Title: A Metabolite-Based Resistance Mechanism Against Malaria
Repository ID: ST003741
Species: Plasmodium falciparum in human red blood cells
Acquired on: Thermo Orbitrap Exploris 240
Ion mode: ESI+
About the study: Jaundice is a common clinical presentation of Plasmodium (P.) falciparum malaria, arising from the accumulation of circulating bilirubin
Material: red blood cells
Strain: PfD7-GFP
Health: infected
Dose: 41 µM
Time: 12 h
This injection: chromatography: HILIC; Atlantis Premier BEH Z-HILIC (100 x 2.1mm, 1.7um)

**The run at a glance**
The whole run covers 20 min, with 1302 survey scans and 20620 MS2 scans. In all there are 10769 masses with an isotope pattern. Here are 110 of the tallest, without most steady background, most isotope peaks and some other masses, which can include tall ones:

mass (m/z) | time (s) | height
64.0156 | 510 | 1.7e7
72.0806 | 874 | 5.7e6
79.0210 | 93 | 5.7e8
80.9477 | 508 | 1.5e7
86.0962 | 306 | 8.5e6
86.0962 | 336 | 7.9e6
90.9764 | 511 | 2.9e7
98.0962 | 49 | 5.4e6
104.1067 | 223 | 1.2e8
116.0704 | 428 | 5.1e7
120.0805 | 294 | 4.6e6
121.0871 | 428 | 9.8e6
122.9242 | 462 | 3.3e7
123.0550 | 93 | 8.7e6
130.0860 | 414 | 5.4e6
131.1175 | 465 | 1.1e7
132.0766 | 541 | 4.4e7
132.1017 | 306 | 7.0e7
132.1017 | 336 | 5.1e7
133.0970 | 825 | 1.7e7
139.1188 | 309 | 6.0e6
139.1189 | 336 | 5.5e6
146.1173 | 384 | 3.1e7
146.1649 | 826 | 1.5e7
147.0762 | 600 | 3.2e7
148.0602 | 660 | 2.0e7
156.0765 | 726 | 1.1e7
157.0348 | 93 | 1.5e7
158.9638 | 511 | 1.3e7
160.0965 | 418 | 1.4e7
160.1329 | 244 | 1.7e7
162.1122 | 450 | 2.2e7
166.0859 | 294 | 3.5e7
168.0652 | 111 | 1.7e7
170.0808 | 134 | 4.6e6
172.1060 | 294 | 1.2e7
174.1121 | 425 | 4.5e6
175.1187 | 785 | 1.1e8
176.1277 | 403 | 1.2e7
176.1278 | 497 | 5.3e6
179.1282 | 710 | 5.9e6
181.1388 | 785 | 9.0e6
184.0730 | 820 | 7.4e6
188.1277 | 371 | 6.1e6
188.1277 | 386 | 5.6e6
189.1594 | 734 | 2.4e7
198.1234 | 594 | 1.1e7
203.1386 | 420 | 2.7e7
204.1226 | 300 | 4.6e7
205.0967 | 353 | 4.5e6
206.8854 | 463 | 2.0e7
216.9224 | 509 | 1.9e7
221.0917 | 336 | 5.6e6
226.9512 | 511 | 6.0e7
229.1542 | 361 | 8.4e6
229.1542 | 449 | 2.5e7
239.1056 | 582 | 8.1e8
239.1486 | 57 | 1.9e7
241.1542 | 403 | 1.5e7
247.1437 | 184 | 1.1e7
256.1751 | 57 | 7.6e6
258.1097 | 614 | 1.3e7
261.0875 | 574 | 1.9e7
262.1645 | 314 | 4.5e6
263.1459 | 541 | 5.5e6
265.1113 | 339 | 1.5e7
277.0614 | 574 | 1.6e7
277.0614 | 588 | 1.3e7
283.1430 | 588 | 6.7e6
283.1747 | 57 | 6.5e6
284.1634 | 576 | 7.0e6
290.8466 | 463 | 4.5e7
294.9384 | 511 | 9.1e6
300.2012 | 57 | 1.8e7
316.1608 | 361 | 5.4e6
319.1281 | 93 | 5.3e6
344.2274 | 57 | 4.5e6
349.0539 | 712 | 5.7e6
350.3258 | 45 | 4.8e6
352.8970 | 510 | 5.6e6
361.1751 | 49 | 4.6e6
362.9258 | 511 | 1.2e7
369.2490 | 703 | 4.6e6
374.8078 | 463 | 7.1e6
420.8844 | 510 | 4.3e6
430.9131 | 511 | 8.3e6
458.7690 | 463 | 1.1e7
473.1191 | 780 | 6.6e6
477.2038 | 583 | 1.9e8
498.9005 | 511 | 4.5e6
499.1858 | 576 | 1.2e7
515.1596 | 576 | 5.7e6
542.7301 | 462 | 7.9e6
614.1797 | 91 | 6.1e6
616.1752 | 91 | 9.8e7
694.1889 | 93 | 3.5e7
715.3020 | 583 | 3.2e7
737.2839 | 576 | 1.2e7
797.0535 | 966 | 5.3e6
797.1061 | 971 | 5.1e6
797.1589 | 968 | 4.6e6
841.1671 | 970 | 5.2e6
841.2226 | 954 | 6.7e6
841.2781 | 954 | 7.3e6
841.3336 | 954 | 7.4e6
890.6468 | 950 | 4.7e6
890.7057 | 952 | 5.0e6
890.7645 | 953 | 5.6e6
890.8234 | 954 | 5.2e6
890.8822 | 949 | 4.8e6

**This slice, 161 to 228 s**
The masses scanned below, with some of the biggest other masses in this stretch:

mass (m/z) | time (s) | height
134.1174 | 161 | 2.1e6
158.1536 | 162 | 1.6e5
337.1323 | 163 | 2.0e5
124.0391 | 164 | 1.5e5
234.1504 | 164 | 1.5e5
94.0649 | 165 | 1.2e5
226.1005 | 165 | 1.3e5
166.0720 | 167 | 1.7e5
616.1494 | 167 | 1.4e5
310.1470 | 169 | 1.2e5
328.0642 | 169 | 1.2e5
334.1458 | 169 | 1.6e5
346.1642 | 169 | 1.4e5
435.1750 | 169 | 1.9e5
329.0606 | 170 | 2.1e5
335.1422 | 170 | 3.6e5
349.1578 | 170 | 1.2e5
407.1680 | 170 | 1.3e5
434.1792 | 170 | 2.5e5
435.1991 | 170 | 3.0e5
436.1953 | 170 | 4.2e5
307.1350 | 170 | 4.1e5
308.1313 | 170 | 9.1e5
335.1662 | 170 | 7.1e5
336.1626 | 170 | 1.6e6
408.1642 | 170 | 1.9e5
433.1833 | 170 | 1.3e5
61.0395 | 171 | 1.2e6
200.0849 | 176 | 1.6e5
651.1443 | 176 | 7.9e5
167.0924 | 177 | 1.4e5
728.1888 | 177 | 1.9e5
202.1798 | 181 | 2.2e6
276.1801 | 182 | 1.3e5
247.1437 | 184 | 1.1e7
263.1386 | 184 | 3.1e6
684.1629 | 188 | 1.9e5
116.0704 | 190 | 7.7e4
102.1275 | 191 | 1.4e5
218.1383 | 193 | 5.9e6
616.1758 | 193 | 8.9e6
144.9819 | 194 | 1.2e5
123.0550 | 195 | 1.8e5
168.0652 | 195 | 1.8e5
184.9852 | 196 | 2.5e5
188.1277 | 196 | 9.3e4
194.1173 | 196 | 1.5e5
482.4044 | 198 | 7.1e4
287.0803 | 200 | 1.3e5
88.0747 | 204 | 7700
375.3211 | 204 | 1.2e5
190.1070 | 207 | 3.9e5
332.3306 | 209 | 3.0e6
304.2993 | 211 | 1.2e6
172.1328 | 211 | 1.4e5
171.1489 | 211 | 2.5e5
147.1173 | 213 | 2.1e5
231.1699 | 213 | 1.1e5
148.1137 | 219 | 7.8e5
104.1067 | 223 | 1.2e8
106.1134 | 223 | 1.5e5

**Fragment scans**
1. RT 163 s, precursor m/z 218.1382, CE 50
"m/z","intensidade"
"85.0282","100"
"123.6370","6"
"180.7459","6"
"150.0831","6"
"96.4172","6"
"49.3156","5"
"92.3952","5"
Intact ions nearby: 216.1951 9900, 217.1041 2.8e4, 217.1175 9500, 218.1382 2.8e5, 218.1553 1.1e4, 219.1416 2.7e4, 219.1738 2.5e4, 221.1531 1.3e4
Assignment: Ion formula C10H20NO4+; adduct and structure open. This scan alone may not settle the call.
Peak assignments: 85.0282 C4H5O2+

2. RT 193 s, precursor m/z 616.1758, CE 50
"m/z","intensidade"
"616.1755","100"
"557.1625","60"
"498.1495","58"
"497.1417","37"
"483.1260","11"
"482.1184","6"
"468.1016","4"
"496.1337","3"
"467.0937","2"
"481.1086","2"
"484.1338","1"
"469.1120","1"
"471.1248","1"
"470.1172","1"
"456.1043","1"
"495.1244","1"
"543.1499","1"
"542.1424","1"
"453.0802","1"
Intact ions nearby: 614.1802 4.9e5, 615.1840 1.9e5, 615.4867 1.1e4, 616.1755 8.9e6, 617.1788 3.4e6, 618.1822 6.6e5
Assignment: Tentative formulas, best first: C28H30N3O13+ 0.37. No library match.

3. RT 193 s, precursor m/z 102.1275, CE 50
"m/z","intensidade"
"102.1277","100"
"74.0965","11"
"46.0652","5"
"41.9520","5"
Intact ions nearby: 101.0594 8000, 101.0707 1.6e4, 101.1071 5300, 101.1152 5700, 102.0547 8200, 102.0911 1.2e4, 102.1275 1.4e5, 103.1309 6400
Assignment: C6H16N+; most likely C6H15N as [M+H]+. No structure assigned. Likely class: Organonitrogen compounds.
Chance of each structure for C6H15N [M+H]+: 48% Triethylamine, CCN(CC)CC | 6% hexylamine, CCCCCCN | 46% other
Peak assignments: 46.0652 C2H8N+ loss of C4H8 | 74.0965 C4H12N+ loss of C2H4 | 102.1277 C6H16N+ (precursor)

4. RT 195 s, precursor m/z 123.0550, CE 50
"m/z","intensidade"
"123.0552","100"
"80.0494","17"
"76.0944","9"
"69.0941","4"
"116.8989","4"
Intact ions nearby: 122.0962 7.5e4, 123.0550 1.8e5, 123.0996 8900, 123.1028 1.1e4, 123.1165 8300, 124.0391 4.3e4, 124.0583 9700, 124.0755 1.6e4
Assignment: C6H7N2O+; most likely C6H6N2O as [M+H]+. No structure assigned.

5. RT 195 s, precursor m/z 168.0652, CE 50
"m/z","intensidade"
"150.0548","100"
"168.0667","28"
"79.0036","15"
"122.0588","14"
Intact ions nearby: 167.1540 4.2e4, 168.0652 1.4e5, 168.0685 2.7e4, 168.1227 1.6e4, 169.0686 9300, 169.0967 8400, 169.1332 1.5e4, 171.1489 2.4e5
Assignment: C8H10NO3+; most likely C8H9NO3 as [M+H]+. No structure assigned.
Chance of each structure for C8H9NO3 [M+H]+: 37% Pyridoxal, Cc1ncc(CO)c(C=O)c1O | 4% 4-Methyl-3-hydroxyanthranilic acid, Cc1ccc(C(=O)O)c(N)c1O | 3% 4-methyl-5-(2-oxoethyl)-1H-pyrrole-2-carboxylic acid, Cc1cc(C(=O)O)[nH]c1CC=O | 56% other
Peak assignments: 150.0548 C8H8NO2+ loss of H2O | 168.0667 C8H10NO3+ (precursor)

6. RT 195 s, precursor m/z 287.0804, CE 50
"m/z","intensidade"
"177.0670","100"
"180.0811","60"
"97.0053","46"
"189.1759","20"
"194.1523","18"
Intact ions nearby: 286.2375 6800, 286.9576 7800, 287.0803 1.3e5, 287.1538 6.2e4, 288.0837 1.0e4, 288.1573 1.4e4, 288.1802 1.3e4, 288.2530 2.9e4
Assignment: Tentative composition C9H21O6P2+.
Chance of each structure for C9H20O6P2 [M+H]+: 47% CCC1(COP(C)(=O)OC)COP(C)(=O)OC1 | 53% other
Peak assignments: 97.0053 CH6O3P+ | 177.0670 C7H14O3P+

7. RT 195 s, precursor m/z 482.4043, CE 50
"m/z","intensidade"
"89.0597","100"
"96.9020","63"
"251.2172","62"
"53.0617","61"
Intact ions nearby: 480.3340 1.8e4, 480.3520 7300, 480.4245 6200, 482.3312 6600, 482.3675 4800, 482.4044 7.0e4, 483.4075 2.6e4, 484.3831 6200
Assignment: Ion formula C25H56NO7+; adduct and structure open. This scan alone may not settle the call. Some main peaks are unassigned, so the spectrum may be mixed.

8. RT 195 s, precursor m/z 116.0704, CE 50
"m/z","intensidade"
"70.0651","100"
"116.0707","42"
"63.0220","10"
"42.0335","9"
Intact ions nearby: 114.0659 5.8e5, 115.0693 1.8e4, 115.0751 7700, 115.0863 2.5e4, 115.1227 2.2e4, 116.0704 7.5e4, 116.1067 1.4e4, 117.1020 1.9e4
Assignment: C5H10NO2+; most likely C5H9NO2 as [M+H]+. No structure assigned. Likely class: Carboxylic acids and derivatives.
Chance of each structure for C5H9NO2 [M+H]+: 34% Proline, O=C(O)C1CCCN1 | 66% other
Peak assignments: 42.0335 C2H4N+ loss of C3H6O2 | 63.0220 C5H3+ loss of 2 H2O + NH3 | 70.0651 C4H8N+ loss of CH2O2 | 116.0707 C5H10NO2+ (precursor)

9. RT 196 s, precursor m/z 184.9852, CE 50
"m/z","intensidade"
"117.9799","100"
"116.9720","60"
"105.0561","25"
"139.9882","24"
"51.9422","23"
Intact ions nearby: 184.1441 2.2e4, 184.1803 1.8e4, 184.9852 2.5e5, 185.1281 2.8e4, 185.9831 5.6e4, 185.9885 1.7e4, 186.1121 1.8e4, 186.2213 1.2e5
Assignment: Reads as inorganic or metal-containing ion.

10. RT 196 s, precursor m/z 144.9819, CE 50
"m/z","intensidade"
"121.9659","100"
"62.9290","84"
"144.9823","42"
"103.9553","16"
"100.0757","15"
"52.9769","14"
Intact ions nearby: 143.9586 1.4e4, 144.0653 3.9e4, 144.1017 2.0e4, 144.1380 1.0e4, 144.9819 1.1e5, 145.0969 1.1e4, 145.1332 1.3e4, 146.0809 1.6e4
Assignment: Reads as inorganic or metal-containing ion.

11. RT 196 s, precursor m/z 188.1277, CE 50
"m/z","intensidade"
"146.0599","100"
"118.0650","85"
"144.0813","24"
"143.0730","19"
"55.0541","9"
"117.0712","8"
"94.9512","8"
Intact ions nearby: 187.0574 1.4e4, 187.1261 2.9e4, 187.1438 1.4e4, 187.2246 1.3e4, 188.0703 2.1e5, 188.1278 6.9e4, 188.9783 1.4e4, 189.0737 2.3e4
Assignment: Tentative composition C9H18NO3+. This scan alone may not settle the call. Some main peaks are unassigned, so the spectrum may be mixed. The spectrum may be mixed.

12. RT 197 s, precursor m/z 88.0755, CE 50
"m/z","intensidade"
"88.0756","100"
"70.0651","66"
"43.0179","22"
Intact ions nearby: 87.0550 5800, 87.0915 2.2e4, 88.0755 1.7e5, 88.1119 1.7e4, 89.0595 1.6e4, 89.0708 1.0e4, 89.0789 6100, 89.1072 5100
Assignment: C4H10NO+; most likely C4H9NO as [M+H]+. No structure assigned.
Chance of each structure for C4H9NO [M+H]+: 24% Dimethylacetamide, CC(=O)N(C)C | 7% 3-aminobutan-2-one, CC(=O)C(C)N | 4% pyrrolidin-3-ol, OC1CCNC1 | 3% 2-(1-Aziridinyl)ethanol, OCCN1CC1 | 62% other
Peak assignments: 43.0179 C2H3O+ loss of C2H7N | 70.0651 C4H8N+ loss of H2O | 88.0756 C4H10NO+ (precursor)

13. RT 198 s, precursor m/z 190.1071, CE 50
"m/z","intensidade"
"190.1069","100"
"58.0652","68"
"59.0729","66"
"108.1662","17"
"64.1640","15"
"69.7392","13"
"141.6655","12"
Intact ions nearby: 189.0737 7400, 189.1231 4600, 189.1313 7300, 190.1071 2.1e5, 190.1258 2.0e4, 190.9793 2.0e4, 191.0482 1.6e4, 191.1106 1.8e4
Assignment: Ion formula C8H16NO4+; adduct and structure open.
Peak assignments: 58.0652 C3H8N+ | 190.1069 C8H16NO4+ (precursor)

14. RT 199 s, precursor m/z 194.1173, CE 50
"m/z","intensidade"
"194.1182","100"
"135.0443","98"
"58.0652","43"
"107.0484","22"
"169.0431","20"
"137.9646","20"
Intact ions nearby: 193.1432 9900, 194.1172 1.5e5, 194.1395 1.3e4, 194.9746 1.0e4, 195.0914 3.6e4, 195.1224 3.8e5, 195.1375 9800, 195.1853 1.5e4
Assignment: Losses from the precursor: C3H9N to 135.0443. By mass alone: 58.0652 C3H8N+. No formula scored well. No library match.

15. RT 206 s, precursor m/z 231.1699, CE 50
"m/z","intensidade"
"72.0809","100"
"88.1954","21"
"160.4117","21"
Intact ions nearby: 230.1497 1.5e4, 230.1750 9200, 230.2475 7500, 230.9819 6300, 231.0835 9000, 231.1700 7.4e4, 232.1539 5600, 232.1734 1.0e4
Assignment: C11H23N2O3+; most likely C11H22N2O3 as [M+H]+. No structure assigned. Likely class: Carboxylic acids and derivatives. This scan alone may not settle the call.
Chance of each structure for C11H22N2O3 [M+H]+: 7% Valylleucine, CC(C)CC(NC(=O)C(N)C(C)C)C(=O)O | 4% ValylIsoleucine, CCC(C)C(NC(=O)C(N)C(C)C)C(=O)O | 89% other
Peak assignments: 72.0809 C4H10N+

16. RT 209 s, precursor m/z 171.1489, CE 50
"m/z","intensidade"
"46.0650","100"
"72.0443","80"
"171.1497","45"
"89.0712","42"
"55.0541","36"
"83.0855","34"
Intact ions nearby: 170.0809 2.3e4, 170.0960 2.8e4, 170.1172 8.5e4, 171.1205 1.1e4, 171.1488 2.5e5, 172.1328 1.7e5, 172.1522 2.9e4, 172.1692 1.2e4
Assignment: [M+H]+ of C9H18N2O: 3-Cyclohexyl-1,1-dimethylurea, CN(C)C(=O)NC1CCCCC1. Likely class: Organic carbonic acids and derivatives.
Chance of each structure for C9H18N2O [M+H]+: 92% 3-Cyclohexyl-1,1-dimethylurea, CN(C)C(=O)NC1CCCCC1 | 8% other
Peak assignments: 46.0650 C2H8N+ | 55.0541 C4H7+ | 72.0443 C3H6NO+ loss of C6H13N | 83.0855 C6H11+ (piece *C1CCCCC1) | 89.0712 C3H9N2O+ loss of C6H10 | 171.1497 C9H19N2O+ (precursor)

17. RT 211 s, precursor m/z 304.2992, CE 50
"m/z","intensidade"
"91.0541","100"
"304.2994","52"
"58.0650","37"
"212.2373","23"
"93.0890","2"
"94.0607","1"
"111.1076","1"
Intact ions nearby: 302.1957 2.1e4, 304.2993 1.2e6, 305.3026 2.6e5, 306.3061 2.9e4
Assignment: Ion formula C21H38N+; adduct and structure open. Likely class: Benzene and substituted derivatives.
Peak assignments: 58.0650 C3H8N+ | 91.0541 C7H7+ | 212.2373 C14H30N+ loss of C7H8 | 304.2994 C21H38N+ (precursor)

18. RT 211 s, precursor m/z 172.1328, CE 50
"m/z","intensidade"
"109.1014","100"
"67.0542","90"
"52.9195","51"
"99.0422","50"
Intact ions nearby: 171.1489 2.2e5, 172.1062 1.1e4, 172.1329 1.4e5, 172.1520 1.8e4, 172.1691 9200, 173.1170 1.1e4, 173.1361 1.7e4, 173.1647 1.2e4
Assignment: Ion formula C9H18NO2+; adduct and structure open.
Peak assignments: 67.0542 C5H7+ | 109.1014 C8H13+ loss of CH5NO2

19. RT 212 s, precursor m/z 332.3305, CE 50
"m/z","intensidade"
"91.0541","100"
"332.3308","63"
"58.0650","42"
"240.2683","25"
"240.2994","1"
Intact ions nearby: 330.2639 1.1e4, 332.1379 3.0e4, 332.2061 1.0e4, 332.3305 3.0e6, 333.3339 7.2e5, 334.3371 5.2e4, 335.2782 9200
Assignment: [M]+ of C23H42N: Benzyl-dimethyl-tetradecylammonium, CCCCCCCCCCCCCC[N+](C)(C)Cc1ccccc1, or an isomer much like it. Likely class: Benzene and substituted derivatives.
Peak assignments: 58.0650 C3H8N+ | 91.0541 C7H7+ | 240.2683 C16H34N+ loss of C7H8 | 332.3308 C23H42N+ (precursor)

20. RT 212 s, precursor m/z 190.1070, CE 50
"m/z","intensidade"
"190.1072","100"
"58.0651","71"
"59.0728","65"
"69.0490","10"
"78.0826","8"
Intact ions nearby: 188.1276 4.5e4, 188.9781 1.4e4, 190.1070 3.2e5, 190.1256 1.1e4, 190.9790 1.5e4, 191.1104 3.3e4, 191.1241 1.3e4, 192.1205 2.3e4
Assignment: Ion formula C8H16NO4+; adduct and structure open.
Peak assignments: 58.0651 C3H8N+ | 190.1072 C8H16NO4+ (precursor)

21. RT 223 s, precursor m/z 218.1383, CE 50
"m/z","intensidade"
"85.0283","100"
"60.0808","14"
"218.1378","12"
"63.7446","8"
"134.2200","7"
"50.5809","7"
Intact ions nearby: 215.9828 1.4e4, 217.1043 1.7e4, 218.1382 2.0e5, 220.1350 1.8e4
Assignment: Ion formula C10H20NO4+; adduct and structure open.
Peak assignments: 60.0808 C3H10N+ | 85.0283 C4H5O2+ | 218.1378 C10H20NO4+ (precursor)

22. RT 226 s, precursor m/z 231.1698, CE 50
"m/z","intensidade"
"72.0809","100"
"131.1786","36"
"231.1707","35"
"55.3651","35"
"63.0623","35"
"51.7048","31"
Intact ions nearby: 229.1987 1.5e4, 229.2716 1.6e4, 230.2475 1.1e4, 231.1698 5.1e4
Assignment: Ion formula C11H23N2O3+; adduct and structure open. This scan alone may not settle the call.

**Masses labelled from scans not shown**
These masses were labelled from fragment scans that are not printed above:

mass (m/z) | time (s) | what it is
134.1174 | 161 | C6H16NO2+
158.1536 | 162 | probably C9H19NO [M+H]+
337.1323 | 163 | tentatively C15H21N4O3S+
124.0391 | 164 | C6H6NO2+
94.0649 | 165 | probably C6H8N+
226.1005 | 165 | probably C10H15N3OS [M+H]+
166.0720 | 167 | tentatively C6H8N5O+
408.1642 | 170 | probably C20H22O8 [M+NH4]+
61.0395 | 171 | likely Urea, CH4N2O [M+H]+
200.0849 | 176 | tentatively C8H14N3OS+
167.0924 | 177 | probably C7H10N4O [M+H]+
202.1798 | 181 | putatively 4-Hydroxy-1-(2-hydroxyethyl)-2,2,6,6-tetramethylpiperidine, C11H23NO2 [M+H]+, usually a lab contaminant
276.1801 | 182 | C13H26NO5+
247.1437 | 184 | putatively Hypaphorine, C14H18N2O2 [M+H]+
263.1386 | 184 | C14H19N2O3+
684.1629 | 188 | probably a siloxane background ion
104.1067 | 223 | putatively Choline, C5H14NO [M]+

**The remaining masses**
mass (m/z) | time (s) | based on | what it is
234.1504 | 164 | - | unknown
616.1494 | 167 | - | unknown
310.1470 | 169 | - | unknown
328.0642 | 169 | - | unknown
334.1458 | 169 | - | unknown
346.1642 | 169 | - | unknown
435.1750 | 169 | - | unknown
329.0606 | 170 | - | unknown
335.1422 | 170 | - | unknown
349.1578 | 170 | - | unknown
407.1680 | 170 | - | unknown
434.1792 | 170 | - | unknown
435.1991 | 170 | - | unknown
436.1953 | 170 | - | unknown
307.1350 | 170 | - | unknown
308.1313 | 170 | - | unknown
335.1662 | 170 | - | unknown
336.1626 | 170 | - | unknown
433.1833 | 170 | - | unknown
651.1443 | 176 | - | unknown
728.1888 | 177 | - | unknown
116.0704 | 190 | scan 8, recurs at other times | probably C5H9NO2 [M+H]+ (perhaps background, or a peak's tail)
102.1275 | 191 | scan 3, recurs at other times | probably C6H15N [M+H]+ (perhaps background, or a peak's tail)
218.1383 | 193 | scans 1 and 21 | probably C10H20NO4+
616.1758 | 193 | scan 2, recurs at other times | unknown (perhaps background, or a peak's tail)
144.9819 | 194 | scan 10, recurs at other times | probably an inorganic or metal-containing ion (perhaps background, or a peak's tail)
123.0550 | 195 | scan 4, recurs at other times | probably C6H6N2O [M+H]+ (perhaps background, or a peak's tail)
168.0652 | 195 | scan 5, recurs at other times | probably C8H9NO3 [M+H]+ (perhaps background, or a peak's tail)
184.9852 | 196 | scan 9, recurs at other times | probably an inorganic or metal-containing ion (perhaps background, or a peak's tail)
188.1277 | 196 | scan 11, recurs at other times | tentatively C9H18NO3+ (the spectrum may be mixed) (perhaps background, or a peak's tail)
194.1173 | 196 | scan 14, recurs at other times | unknown (perhaps background, or a peak's tail)
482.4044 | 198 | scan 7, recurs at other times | probably C25H56NO7+ (the spectrum may be mixed) (perhaps background, or a peak's tail)
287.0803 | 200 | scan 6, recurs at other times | tentatively C9H21O6P2+ (perhaps background, or a peak's tail)
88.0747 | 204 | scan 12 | probably C4H9NO [M+H]+
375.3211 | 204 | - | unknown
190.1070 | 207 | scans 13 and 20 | C8H16NO4+
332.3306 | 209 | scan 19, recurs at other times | Benzyl-dimethyl-tetradecylammonium or an isomer, C23H42N [M]+, usually a lab contaminant (perhaps background, or a peak's tail)
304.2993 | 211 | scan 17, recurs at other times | C21H38N+ (perhaps background, or a peak's tail)
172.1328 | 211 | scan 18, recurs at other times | C9H18NO2+ (perhaps background, or a peak's tail)
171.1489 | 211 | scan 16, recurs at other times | 3-Cyclohexyl-1,1-dimethylurea, C9H18N2O [M+H]+ (perhaps background, or a peak's tail)
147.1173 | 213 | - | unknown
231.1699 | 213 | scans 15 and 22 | probably C11H22N2O3 [M+H]+
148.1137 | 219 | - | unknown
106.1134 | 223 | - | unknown